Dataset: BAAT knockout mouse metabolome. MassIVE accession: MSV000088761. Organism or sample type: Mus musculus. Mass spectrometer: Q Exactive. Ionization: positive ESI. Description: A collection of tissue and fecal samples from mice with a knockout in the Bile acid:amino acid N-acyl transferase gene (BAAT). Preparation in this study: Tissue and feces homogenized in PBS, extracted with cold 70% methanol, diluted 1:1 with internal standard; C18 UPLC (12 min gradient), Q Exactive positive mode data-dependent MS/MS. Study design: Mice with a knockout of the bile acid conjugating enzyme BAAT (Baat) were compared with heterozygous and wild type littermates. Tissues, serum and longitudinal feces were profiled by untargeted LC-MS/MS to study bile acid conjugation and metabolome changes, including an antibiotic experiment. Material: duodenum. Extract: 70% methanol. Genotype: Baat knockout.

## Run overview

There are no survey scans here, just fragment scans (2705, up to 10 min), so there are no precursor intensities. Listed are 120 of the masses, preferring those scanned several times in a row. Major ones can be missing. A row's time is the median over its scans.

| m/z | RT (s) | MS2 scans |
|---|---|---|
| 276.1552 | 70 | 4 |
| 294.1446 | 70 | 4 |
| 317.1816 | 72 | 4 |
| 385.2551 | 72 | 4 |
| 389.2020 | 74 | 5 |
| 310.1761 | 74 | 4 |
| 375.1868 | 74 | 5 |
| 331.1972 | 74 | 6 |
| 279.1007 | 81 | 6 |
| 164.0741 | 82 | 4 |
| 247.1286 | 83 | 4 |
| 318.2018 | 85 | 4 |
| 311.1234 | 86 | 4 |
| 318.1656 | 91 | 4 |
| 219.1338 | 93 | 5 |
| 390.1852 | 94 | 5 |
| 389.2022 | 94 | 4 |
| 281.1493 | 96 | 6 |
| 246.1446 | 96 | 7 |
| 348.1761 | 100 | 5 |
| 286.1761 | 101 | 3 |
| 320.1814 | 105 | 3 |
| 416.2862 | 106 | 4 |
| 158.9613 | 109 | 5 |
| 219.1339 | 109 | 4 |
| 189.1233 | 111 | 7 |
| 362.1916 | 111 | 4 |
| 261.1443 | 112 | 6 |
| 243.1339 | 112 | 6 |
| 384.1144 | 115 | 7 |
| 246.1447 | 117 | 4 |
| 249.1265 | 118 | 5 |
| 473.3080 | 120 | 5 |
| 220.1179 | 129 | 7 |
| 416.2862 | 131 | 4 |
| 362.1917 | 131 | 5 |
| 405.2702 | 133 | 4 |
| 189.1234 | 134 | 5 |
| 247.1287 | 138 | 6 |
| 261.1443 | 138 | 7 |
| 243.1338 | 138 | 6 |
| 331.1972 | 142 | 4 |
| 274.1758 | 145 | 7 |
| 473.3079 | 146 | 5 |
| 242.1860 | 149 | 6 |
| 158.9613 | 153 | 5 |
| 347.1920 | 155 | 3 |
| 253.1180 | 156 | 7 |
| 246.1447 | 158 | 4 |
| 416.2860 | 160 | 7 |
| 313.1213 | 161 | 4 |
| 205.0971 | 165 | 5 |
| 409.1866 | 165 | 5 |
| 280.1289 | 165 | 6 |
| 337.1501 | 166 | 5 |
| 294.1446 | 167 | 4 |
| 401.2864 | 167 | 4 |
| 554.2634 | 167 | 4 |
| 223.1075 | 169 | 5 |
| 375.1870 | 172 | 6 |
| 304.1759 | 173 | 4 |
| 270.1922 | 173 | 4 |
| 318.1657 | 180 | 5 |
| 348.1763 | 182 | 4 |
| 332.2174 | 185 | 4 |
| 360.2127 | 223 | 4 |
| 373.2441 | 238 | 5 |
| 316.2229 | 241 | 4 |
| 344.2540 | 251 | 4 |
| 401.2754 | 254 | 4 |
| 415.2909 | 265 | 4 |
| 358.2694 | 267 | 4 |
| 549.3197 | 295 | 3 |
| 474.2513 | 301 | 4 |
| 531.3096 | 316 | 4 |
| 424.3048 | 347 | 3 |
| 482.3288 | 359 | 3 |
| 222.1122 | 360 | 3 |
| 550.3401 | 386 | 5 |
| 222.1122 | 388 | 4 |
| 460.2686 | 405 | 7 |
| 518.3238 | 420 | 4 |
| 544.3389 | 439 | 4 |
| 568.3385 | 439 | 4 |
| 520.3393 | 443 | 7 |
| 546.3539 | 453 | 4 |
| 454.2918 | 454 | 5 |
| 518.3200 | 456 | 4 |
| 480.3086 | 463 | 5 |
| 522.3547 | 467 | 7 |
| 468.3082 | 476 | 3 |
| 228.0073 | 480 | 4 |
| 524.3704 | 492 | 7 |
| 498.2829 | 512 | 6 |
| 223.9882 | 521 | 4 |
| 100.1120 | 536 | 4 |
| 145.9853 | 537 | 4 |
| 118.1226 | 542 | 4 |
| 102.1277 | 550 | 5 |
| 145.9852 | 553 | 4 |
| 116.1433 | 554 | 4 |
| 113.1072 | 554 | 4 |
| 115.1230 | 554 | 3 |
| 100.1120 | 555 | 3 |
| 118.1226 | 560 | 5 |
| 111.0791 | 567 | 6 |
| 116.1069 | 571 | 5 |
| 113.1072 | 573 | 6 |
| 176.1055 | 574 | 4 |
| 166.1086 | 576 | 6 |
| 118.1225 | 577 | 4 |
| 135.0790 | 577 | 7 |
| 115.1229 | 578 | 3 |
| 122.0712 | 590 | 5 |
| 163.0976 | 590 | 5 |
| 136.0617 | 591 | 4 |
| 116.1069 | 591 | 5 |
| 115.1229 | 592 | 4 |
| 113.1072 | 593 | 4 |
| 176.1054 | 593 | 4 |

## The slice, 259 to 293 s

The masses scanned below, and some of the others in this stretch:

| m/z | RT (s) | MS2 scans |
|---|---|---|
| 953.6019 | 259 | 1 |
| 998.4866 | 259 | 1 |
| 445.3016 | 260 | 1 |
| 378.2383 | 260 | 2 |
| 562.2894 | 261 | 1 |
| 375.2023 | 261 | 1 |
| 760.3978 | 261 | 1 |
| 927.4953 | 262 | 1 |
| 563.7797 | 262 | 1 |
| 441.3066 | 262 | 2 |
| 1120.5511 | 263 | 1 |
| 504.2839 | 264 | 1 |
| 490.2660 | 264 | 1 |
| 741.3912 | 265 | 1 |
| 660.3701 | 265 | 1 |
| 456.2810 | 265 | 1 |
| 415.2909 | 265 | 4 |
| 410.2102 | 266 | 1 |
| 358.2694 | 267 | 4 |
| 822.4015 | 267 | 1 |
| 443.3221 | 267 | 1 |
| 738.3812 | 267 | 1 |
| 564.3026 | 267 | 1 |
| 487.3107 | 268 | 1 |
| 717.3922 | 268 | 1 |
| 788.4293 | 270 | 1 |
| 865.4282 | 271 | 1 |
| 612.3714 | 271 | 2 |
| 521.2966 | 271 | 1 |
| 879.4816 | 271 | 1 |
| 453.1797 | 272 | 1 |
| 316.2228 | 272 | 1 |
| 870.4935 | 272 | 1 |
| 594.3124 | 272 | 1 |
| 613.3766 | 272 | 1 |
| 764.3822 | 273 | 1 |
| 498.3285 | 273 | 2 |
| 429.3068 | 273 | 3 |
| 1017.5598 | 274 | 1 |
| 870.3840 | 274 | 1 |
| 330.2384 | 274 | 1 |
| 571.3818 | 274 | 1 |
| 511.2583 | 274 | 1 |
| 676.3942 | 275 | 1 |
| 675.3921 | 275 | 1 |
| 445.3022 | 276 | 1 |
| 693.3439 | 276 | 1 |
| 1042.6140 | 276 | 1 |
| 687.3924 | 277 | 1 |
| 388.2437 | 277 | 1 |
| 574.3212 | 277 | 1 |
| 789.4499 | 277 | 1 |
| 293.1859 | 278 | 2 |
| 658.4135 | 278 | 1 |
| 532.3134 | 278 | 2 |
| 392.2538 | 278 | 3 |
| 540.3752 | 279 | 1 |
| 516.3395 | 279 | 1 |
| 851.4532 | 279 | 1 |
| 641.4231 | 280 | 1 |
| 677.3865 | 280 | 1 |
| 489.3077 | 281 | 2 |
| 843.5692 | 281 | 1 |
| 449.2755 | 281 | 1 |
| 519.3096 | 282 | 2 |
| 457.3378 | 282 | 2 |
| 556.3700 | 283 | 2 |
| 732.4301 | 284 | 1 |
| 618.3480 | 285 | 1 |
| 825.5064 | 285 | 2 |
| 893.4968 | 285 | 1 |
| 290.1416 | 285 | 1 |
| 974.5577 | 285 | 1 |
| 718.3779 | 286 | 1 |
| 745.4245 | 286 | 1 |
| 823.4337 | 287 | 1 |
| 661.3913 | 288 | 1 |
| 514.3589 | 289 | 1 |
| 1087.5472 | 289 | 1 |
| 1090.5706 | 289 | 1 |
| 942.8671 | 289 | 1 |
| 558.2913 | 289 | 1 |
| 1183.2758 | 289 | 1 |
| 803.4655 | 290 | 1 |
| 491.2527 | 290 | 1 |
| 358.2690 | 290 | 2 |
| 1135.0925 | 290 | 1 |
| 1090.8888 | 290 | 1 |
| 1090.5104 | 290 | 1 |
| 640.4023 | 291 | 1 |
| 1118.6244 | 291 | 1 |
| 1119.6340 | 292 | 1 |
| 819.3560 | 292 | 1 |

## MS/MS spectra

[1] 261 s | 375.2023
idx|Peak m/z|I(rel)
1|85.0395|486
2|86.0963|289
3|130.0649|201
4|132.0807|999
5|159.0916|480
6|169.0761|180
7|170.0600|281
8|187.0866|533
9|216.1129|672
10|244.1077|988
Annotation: [M+H]+ of C19H26N4O4; a weak lead is CC(C)CC(NC(=O)C(Cc1c[nH]c2ccccc12)NC(=O)CN)C(=O)O or something close to it. (p = 0.52). Class: Carboxylic acids and derivatives.
Candidates for C19H26N4O4 [M+H]+, with the chance of each:
- CC(C)CC(NC(=O)C(Cc1c[nH]c2ccccc12)NC(=O)CN)C(=O)O (6%)
- CCC(C)C(NC(=O)C(Cc1c[nH]c2ccccc12)NC(=O)CN)C(=O)O (6%)
- other (88%)

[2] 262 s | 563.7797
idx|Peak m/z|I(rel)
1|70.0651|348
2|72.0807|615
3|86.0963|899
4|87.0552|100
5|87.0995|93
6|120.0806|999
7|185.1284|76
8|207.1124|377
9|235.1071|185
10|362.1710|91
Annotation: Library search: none. Formula: undetermined. Low-mass fragments fit 120.0806 C8H10N+, 87.0552 C3H7N2O+, 86.0963 C5H12N+, 72.0807 C4H10N+, 70.0651 C4H8N+. Often a marker: 120.0806 (phenylalanine immonium), 86.0963 (leucine or isoleucine immonium), 70.0651 (proline immonium); isomers are possible.

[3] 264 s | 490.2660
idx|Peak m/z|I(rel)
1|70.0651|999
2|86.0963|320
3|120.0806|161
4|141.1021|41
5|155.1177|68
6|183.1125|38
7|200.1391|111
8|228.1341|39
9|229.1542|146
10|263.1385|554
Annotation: The ion is C24H36N5O6+. This scan alone may not settle the call. (p = 0.94)

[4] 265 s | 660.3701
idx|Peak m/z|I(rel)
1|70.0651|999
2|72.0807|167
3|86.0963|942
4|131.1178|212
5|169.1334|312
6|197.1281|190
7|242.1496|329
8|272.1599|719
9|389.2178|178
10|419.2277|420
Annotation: Ion C32H50N7O8+, likely [M+H]+ of C32H49N7O8; structure open. (p = 0.91). Class: Polypeptides.
Candidates for C32H49N7O8 [M+H]+, with the chance of each:
- CC(C)CC(N)C(=O)NC(CCC(N)=O)C(=O)NC(Cc1ccccc1)C(=O)N1CCCC1C(=O)NC(C(=O)NCC(=O)O)C(C)C (in silico) (15%)
- other (85%)

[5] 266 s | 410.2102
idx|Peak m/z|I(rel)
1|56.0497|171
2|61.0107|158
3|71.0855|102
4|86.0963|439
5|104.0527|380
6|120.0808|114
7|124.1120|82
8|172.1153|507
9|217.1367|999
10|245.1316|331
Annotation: Ion C20H32N3O4S+, likely [M+H]+ of C20H31N3O4S; structure open. (p = 1.00).
Candidates for C20H31N3O4S [M+H]+, with the chance of each:
- Met-Ile-Phe, CCC(C)C(NC(=O)C(N)CCSC)C(=O)NC(Cc1ccccc1)C(=O)O (45%)
- Met-Leu-Phe acetate salt, CSCCC(N)C(=O)NC(CC(C)C)C(=O)NC(Cc1ccccc1)C(=O)O (20%)
- other (35%)

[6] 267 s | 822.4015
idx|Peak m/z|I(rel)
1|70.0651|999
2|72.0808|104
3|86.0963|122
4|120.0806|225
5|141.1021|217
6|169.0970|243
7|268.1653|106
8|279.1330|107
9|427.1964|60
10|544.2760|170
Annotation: Ion C41H56N7O11+, likely [M+H]+ of C41H55N7O11; structure open. (p = 0.94) Class: Carboxylic acids and derivatives.

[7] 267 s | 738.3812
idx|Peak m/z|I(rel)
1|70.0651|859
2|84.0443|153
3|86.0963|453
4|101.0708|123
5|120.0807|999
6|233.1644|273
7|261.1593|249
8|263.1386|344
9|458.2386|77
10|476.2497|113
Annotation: Ion C37H52N7O9+, likely [M+H]+ of C37H51N7O9; structure open. (p = 0.98). Class: Carboxylic acids and derivatives.
Candidates for C37H51N7O9 [M+H]+, with the chance of each:
- CC(C)CC(NC(=O)C(N)Cc1ccccc1)C(=O)NC(CO)C(=O)NC(CCC(N)=O)C(=O)N1CCCC1C(=O)NC(Cc1ccccc1)C(=O)O (in silico) (11%)
- other (89%)

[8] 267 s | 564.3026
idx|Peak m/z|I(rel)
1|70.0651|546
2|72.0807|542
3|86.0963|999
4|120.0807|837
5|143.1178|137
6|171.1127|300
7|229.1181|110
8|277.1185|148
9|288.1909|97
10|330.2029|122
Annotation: Ion C27H42N5O8+, likely [M+H]+ of C27H41N5O8; structure open. (p = 0.94)

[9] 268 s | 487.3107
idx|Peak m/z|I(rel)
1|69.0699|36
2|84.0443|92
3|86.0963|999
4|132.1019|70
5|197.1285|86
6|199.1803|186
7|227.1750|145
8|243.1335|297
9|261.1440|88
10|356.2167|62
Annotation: Ion C23H43N4O7+, likely [M+H]+ of C23H42N4O7; structure open. (p = 0.93).
Candidates for C23H42N4O7 [M+H]+, with the chance of each:
- CCC(C)C(N)C(=O)NC(CCC(=O)O)C(=O)NC(C(=O)NC(CC(C)C)C(=O)O)C(C)CC (in silico) (6%)
- CCC(C)C(N)C(=O)NC(CCC(=O)O)C(=O)NC(C(=O)NC(C(=O)O)C(C)CC)C(C)CC (in silico) (5%)
- other (89%)

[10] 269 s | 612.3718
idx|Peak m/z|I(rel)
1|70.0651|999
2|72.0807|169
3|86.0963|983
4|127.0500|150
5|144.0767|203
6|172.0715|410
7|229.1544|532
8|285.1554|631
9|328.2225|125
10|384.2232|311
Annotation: Ion C28H50N7O8+, likely [M+H]+ of C28H49N7O8; structure open. (p = 0.99)

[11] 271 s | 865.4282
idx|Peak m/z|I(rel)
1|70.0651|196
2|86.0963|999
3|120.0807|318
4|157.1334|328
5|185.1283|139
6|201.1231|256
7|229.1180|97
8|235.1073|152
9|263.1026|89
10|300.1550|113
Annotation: Tentative composition C39H61N8O14+. (p = 0.65)

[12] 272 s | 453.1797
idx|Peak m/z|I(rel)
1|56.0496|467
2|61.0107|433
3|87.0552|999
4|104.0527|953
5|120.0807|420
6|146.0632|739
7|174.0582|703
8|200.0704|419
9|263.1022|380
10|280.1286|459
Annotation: Ion C20H29N4O6S+, likely [M+H]+ of C20H28N4O6S; structure open. (p = 1.00). Class: Polypeptides.
Candidates for C20H28N4O6S [M+H]+, with the chance of each:
- CSCCC(NC(C)=O)C(=O)NC(CC(N)=O)C(=O)NC(Cc1ccccc1)C(=O)O (in silico) (23%)
- other (77%)

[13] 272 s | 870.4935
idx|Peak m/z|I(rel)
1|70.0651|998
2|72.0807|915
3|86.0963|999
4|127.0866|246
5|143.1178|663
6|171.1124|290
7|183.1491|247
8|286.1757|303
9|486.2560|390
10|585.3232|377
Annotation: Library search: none. Formula: undetermined. Low-mass fragments fit 171.1124 C8H15N2O2+, 143.1178 C7H15N2O+, 86.0963 C5H12N+, 72.0807 C4H10N+, 70.0651 C4H8N+. Often a marker: 86.0963 (leucine or isoleucine immonium), 70.0651 (proline immonium); isomers are possible.

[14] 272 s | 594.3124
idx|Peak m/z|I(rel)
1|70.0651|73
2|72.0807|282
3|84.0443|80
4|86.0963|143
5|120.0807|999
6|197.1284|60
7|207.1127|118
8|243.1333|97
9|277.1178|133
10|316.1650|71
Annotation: Ion C28H44N5O9+, likely [M+H]+ of C28H43N5O9; structure open. (p = 0.96) Class: Carboxylic acids and derivatives.

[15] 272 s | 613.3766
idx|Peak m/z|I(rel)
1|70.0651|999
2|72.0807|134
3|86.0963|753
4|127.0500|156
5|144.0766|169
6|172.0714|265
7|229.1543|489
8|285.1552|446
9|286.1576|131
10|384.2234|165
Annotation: Ion C28H50N7O8+, likely [M+H]+ of C28H49N7O8; structure open. What was isolated is the M+1 isotope of that ion. (p = 0.79)

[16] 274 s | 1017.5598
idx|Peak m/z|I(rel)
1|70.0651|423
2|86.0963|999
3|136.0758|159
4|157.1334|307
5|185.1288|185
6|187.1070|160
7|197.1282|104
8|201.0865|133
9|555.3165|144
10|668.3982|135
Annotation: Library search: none. Formula: undetermined. Low-mass fragments fit 157.1334 C8H17N2O+, 136.0758 C8H10NO+, 86.0963 C5H12N+, 70.0651 C4H8N+. Often a marker: 136.0758 (tyrosine immonium), 86.0963 (leucine or isoleucine immonium), 70.0651 (proline immonium); isomers are possible.

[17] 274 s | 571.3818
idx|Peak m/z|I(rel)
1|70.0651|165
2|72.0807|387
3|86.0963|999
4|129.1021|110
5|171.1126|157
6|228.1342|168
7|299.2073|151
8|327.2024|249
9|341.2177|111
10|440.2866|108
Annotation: Ion C27H51N6O7+, likely [M+H]+ of C27H50N6O7; structure open. (p = 0.91)

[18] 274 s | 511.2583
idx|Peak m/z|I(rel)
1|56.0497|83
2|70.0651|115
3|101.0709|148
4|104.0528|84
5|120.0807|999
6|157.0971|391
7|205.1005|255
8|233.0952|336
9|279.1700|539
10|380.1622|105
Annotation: Ion C24H39N4O6S+, likely [M+H]+ of C24H38N4O6S; structure open. (p = 1.00) Class: Polypeptides.

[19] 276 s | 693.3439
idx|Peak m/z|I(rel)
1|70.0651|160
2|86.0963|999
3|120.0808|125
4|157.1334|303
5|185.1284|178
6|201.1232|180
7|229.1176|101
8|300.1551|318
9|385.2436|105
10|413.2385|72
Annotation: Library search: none. Formula: undetermined. Low-mass fragments fit 157.1334 C8H17N2O+, 120.0808 C8H10N+, 86.0963 C5H12N+, 70.0651 C4H8N+. Often a marker: 86.0963 (leucine or isoleucine immonium), 70.0651 (proline immonium); isomers are possible.

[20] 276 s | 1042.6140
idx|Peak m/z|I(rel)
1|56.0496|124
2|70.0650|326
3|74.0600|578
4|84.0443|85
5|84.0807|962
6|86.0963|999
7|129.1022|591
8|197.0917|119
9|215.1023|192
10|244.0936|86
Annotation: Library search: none. Formula: undetermined. Low-mass fragments fit 129.1022 C6H13N2O+, 86.0963 C5H12N+, 84.0807 C5H10N+, 74.0600 C3H8NO+, 70.0650 C4H8N+. Often a marker: 86.0963 (leucine or isoleucine immonium), 84.0807 (lysine or pipecolate immonium), 70.0650 (proline immonium); isomers are possible.

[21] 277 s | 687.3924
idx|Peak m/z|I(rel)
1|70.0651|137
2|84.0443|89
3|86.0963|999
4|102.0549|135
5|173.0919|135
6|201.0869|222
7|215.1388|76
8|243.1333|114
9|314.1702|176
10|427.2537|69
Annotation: Ion C31H55N6O11+, likely [M+H]+ of C31H54N6O11; structure open. (p = 0.99) Class: Carboxylic acids and derivatives.

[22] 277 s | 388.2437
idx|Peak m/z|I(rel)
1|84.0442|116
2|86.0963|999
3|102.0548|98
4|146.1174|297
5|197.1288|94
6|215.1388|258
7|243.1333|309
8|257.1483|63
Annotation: Ion C18H34N3O6+, likely [M+H]+ of C18H33N3O6; structure open. (p = 0.99) Class: Polypeptides.

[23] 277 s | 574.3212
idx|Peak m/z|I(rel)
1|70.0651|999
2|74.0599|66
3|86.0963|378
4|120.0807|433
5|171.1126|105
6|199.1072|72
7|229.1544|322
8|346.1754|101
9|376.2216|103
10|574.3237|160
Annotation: Ion C29H44N5O7+, likely [M+H]+ of C29H43N5O7; structure open. (p = 0.99) Class: Polypeptides.

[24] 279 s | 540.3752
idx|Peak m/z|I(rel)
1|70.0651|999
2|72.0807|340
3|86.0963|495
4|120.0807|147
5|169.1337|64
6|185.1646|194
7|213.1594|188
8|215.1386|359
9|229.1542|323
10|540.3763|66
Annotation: Ion C27H50N5O6+, likely [M+H]+ of C27H49N5O6; structure open. (p = 0.97)

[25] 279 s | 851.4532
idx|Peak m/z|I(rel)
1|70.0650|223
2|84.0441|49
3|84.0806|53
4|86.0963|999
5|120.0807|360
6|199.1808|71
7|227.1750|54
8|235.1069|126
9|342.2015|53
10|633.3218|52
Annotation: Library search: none. Formula: undetermined. Low-mass fragments fit 120.0807 C8H10N+, 86.0963 C5H12N+, 84.0806 C5H10N+, 70.0650 C4H8N+. Often a marker: 120.0807 (phenylalanine immonium), 86.0963 (leucine or isoleucine immonium), 70.0650 (proline immonium); isomers are possible.

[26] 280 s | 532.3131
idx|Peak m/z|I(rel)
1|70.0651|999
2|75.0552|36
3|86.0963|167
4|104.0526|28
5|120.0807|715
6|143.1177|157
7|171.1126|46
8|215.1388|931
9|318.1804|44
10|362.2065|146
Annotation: Ion C27H42N5O6+, likely [M+H]+ of C27H41N5O6; structure open. (p = 0.97). Class: Polypeptides.
Candidates for C27H41N5O6 [M+H]+, with the chance of each:
- CCC(C)C(NC(=O)CN)C(=O)NC(Cc1ccccc1)C(=O)N1CCCC1C(=O)NC(C(=O)O)C(C)C (in silico) (18%)
- other (82%)

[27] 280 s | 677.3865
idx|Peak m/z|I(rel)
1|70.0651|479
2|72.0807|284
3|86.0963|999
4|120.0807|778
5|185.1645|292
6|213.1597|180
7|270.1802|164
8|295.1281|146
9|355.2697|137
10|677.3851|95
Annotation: Ion C33H53N6O9+, likely [M+H]+ of C33H52N6O9; structure open. (p = 0.89)

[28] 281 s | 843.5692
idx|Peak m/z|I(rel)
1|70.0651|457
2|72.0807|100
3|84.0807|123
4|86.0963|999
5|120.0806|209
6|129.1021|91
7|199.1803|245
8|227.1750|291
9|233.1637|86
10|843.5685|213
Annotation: Ion C44H75N8O8+, likely [M+H]+ of C44H74N8O8; structure open. (p = 0.92)

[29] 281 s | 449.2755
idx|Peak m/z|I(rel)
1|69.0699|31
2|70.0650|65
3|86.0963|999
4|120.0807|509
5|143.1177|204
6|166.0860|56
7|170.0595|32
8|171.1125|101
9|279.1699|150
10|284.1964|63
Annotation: Ion C23H37N4O5+, likely [M+H]+ of C23H36N4O5; structure open. (p = 1.00)

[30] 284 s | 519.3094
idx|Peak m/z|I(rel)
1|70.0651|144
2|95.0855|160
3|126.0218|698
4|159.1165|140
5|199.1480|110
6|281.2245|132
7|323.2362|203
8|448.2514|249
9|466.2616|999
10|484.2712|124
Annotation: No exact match. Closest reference: Taurocholic acid, CC(CCC(=O)NCCS(=O)(=O)O)C1CCC2C3C(O)CC4CC(O)CCC4(C)C3CC(O)C12C ([M+NH4]+ 533.3255), shifted by -14.0157 (-CH2). So [M+NH4]+ of C25H43NO7S. The scaffold is a hypothesis.

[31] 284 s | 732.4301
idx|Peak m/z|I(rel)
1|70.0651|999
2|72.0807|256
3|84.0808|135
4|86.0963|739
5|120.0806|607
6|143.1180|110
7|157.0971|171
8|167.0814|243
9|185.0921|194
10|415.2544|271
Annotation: Ion C36H58N7O9+, likely [M+H]+ of C36H57N7O9; structure open. (p = 0.95)

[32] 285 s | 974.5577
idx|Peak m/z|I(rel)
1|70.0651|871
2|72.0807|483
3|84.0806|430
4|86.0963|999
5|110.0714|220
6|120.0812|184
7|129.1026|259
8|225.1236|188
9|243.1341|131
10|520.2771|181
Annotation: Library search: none. Formula: undetermined. Low-mass fragments fit 129.1026 C6H13N2O+, 86.0963 C5H12N+, 84.0806 C5H10N+, 72.0807 C4H10N+, 70.0651 C4H8N+. Often a marker: 86.0963 (leucine or isoleucine immonium), 84.0806 (lysine or pipecolate immonium), 70.0651 (proline immonium); isomers are possible.

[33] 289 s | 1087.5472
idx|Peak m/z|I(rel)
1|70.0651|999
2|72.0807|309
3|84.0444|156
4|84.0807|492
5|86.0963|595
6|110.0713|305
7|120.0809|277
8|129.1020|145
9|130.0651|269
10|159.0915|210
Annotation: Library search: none. Formula: undetermined. Low-mass fragments fit 110.0713 C5H8N3+, 86.0963 C5H12N+, 84.0807 C5H10N+, 72.0807 C4H10N+, 70.0651 C4H8N+. Often a marker: 110.0713 (histidine immonium), 86.0963 (leucine or isoleucine immonium), 84.0807 (lysine or pipecolate immonium); isomers are possible.

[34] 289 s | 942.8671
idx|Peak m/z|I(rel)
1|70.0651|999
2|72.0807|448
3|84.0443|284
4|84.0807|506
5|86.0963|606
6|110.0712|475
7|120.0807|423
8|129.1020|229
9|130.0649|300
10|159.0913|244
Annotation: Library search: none. Formula: undetermined. Low-mass fragments fit 110.0712 C5H8N3+, 86.0963 C5H12N+, 84.0807 C5H10N+, 72.0807 C4H10N+, 70.0651 C4H8N+. Often a marker: 110.0712 (histidine immonium), 86.0963 (leucine or isoleucine immonium), 84.0807 (lysine or pipecolate immonium); isomers are possible.

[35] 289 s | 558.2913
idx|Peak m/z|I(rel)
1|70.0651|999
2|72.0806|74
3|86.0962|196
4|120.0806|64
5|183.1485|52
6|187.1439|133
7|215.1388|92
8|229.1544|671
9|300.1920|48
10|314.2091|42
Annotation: Ion C28H40N5O7+, likely [M+H]+ of C28H39N5O7; structure open. (p = 0.73).
Candidates for C28H39N5O7 [M+H]+, with the chance of each:
- CCC(C)C(NC(=O)C1CCCN1C(=O)C(C)NC(=O)C(Cc1ccccc1)NC(=O)C1CCC(=O)N1)C(=O)O (in silico) (12%)
- CC(C)CC(NC(=O)C1CCCN1C(=O)C(C)NC(=O)C(Cc1ccccc1)NC(=O)C1CCC(=O)N1)C(=O)O (in silico) (5%)
- other (83%)

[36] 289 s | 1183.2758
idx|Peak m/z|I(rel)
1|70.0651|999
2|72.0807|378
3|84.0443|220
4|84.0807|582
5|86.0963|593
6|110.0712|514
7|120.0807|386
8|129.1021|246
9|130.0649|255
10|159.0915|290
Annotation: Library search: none. Formula: undetermined. Low-mass fragments fit 120.0807 C8H10N+, 110.0712 C5H8N3+, 86.0963 C5H12N+, 84.0807 C5H10N+, 70.0651 C4H8N+. Often a marker: 120.0807 (phenylalanine immonium), 110.0712 (histidine immonium), 86.0963 (leucine or isoleucine immonium); isomers are possible.

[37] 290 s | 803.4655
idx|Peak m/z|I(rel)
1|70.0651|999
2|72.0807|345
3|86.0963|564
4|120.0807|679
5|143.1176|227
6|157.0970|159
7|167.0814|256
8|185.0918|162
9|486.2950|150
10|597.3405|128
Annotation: Tentative composition C39H63N8O10+. (p = 0.59)

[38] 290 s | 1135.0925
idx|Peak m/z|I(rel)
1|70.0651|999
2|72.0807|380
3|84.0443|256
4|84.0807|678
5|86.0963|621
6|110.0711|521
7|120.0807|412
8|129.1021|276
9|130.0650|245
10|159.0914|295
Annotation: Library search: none. Formula: undetermined. Low-mass fragments fit 120.0807 C8H10N+, 110.0711 C5H8N3+, 86.0963 C5H12N+, 84.0807 C5H10N+, 70.0651 C4H8N+. Often a marker: 120.0807 (phenylalanine immonium), 110.0711 (histidine immonium), 86.0963 (leucine or isoleucine immonium); isomers are possible.

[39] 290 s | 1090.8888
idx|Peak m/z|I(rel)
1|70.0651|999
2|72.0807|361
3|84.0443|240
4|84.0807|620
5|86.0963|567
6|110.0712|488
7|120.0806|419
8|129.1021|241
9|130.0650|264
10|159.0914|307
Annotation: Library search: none. Formula: undetermined. Low-mass fragments fit 120.0806 C8H10N+, 110.0712 C5H8N3+, 86.0963 C5H12N+, 84.0807 C5H10N+, 70.0651 C4H8N+. Often a marker: 120.0806 (phenylalanine immonium), 110.0712 (histidine immonium), 86.0963 (leucine or isoleucine immonium); isomers are possible.

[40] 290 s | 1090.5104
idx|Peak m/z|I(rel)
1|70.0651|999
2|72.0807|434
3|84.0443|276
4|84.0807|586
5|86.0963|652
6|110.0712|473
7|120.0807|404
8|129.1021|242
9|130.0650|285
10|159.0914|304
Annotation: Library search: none. Formula: undetermined. Low-mass fragments fit 110.0712 C5H8N3+, 86.0963 C5H12N+, 84.0807 C5H10N+, 72.0807 C4H10N+, 70.0651 C4H8N+. Often a marker: 110.0712 (histidine immonium), 86.0963 (leucine or isoleucine immonium), 84.0807 (lysine or pipecolate immonium); isomers are possible.

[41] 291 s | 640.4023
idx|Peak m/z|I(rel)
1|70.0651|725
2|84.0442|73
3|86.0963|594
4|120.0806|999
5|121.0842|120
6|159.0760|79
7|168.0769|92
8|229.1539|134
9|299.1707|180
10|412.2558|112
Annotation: Ion C30H54N7O8+, likely [M+H]+ of C30H53N7O8; structure open. (p = 0.75)

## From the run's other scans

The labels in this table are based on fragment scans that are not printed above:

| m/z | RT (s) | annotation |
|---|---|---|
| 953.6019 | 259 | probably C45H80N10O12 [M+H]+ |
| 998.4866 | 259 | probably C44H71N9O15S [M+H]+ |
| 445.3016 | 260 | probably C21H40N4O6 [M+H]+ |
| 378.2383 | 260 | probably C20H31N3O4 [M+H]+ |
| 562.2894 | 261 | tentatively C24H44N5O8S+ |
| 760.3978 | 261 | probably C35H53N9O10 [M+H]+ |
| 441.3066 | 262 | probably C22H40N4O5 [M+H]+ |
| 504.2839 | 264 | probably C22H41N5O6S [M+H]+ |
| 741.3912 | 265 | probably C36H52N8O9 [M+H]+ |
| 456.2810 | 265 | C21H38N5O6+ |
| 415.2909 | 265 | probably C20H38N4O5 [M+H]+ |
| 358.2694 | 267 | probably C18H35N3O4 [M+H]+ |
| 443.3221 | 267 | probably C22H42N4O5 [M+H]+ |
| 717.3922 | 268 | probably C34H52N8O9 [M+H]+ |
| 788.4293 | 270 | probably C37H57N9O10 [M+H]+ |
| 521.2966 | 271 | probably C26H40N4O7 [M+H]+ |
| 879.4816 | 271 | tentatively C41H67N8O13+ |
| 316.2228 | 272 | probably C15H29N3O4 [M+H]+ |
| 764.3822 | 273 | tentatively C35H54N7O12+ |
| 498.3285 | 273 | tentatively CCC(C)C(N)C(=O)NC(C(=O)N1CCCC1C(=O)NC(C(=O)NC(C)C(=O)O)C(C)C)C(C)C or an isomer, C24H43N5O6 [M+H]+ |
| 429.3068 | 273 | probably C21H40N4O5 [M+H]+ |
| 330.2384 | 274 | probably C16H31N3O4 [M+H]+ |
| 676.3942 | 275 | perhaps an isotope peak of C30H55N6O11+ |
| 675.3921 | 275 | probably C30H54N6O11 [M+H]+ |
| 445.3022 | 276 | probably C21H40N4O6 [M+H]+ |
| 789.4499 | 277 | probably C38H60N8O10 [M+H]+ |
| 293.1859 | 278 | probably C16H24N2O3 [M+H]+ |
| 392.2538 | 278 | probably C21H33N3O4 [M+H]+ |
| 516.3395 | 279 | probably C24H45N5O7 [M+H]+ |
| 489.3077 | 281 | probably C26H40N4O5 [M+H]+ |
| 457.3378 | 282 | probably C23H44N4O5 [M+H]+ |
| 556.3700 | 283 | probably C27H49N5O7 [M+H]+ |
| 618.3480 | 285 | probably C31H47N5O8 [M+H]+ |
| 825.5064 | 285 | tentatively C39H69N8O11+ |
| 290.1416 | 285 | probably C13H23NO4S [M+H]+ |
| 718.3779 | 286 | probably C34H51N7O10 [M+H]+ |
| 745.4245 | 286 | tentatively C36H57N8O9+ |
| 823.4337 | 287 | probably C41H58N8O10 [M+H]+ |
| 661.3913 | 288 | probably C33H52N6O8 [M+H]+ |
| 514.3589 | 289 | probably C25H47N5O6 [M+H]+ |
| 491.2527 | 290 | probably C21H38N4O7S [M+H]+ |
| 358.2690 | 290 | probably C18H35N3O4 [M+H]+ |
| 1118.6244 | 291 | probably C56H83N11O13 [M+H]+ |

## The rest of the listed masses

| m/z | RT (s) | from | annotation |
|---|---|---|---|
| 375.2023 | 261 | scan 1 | tentatively CC(C)CC(NC(=O)C(Cc1c[nH]c2ccccc12)NC(=O)CN)C(=O)O or an isomer, C19H26N4O4 [M+H]+ |
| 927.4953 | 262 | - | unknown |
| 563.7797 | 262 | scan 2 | unknown |
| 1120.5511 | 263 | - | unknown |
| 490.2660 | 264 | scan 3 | probably C24H36N5O6+ |
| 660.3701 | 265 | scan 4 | probably C32H49N7O8 [M+H]+ |
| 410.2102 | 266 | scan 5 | probably C20H31N3O4S [M+H]+ |
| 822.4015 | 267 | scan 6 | probably C41H55N7O11 [M+H]+ |
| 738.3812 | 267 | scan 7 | probably C37H51N7O9 [M+H]+ |
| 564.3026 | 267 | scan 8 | probably C27H41N5O8 [M+H]+ |
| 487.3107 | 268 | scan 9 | probably C23H42N4O7 [M+H]+ |
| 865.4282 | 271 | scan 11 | tentatively C39H61N8O14+ |
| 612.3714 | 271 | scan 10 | probably C28H49N7O8 [M+H]+ |
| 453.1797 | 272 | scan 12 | probably C20H28N4O6S [M+H]+ |
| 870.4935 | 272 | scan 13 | unknown |
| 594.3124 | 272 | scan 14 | probably C28H43N5O9 [M+H]+ |
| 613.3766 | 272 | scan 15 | perhaps an isotope peak of C28H50N7O8+ |
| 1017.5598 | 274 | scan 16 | unknown |
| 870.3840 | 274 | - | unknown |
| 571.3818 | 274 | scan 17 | probably C27H50N6O7 [M+H]+ |
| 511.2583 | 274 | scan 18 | probably C24H38N4O6S [M+H]+ |
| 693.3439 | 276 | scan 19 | unknown |
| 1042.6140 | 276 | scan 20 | unknown |
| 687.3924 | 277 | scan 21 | probably C31H54N6O11 [M+H]+ |
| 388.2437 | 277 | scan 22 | probably C18H33N3O6 [M+H]+ |
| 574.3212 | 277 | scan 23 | probably C29H43N5O7 [M+H]+ |
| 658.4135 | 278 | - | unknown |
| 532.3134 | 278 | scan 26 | probably C27H41N5O6 [M+H]+ |
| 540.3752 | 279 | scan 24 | probably C27H49N5O6 [M+H]+ |
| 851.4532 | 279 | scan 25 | unknown |
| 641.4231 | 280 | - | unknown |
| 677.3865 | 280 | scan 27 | probably C33H52N6O9 [M+H]+ |
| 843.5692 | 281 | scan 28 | probably C44H74N8O8 [M+H]+ |
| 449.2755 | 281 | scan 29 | probably C23H36N4O5 [M+H]+ |
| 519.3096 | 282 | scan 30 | probably C25H43NO7S [M+NH4]+ |
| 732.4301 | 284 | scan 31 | probably C36H57N7O9 [M+H]+ |
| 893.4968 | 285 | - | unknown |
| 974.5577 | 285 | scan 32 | unknown |
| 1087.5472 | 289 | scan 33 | unknown |
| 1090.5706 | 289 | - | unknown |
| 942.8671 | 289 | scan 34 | unknown |
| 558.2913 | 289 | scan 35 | probably C28H39N5O7 [M+H]+ |
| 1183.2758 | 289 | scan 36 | unknown |
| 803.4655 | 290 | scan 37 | tentatively C39H63N8O10+ |
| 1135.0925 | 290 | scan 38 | unknown |
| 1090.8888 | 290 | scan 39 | unknown |
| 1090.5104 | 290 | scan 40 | unknown |
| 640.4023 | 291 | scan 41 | probably C30H53N7O8 [M+H]+ |
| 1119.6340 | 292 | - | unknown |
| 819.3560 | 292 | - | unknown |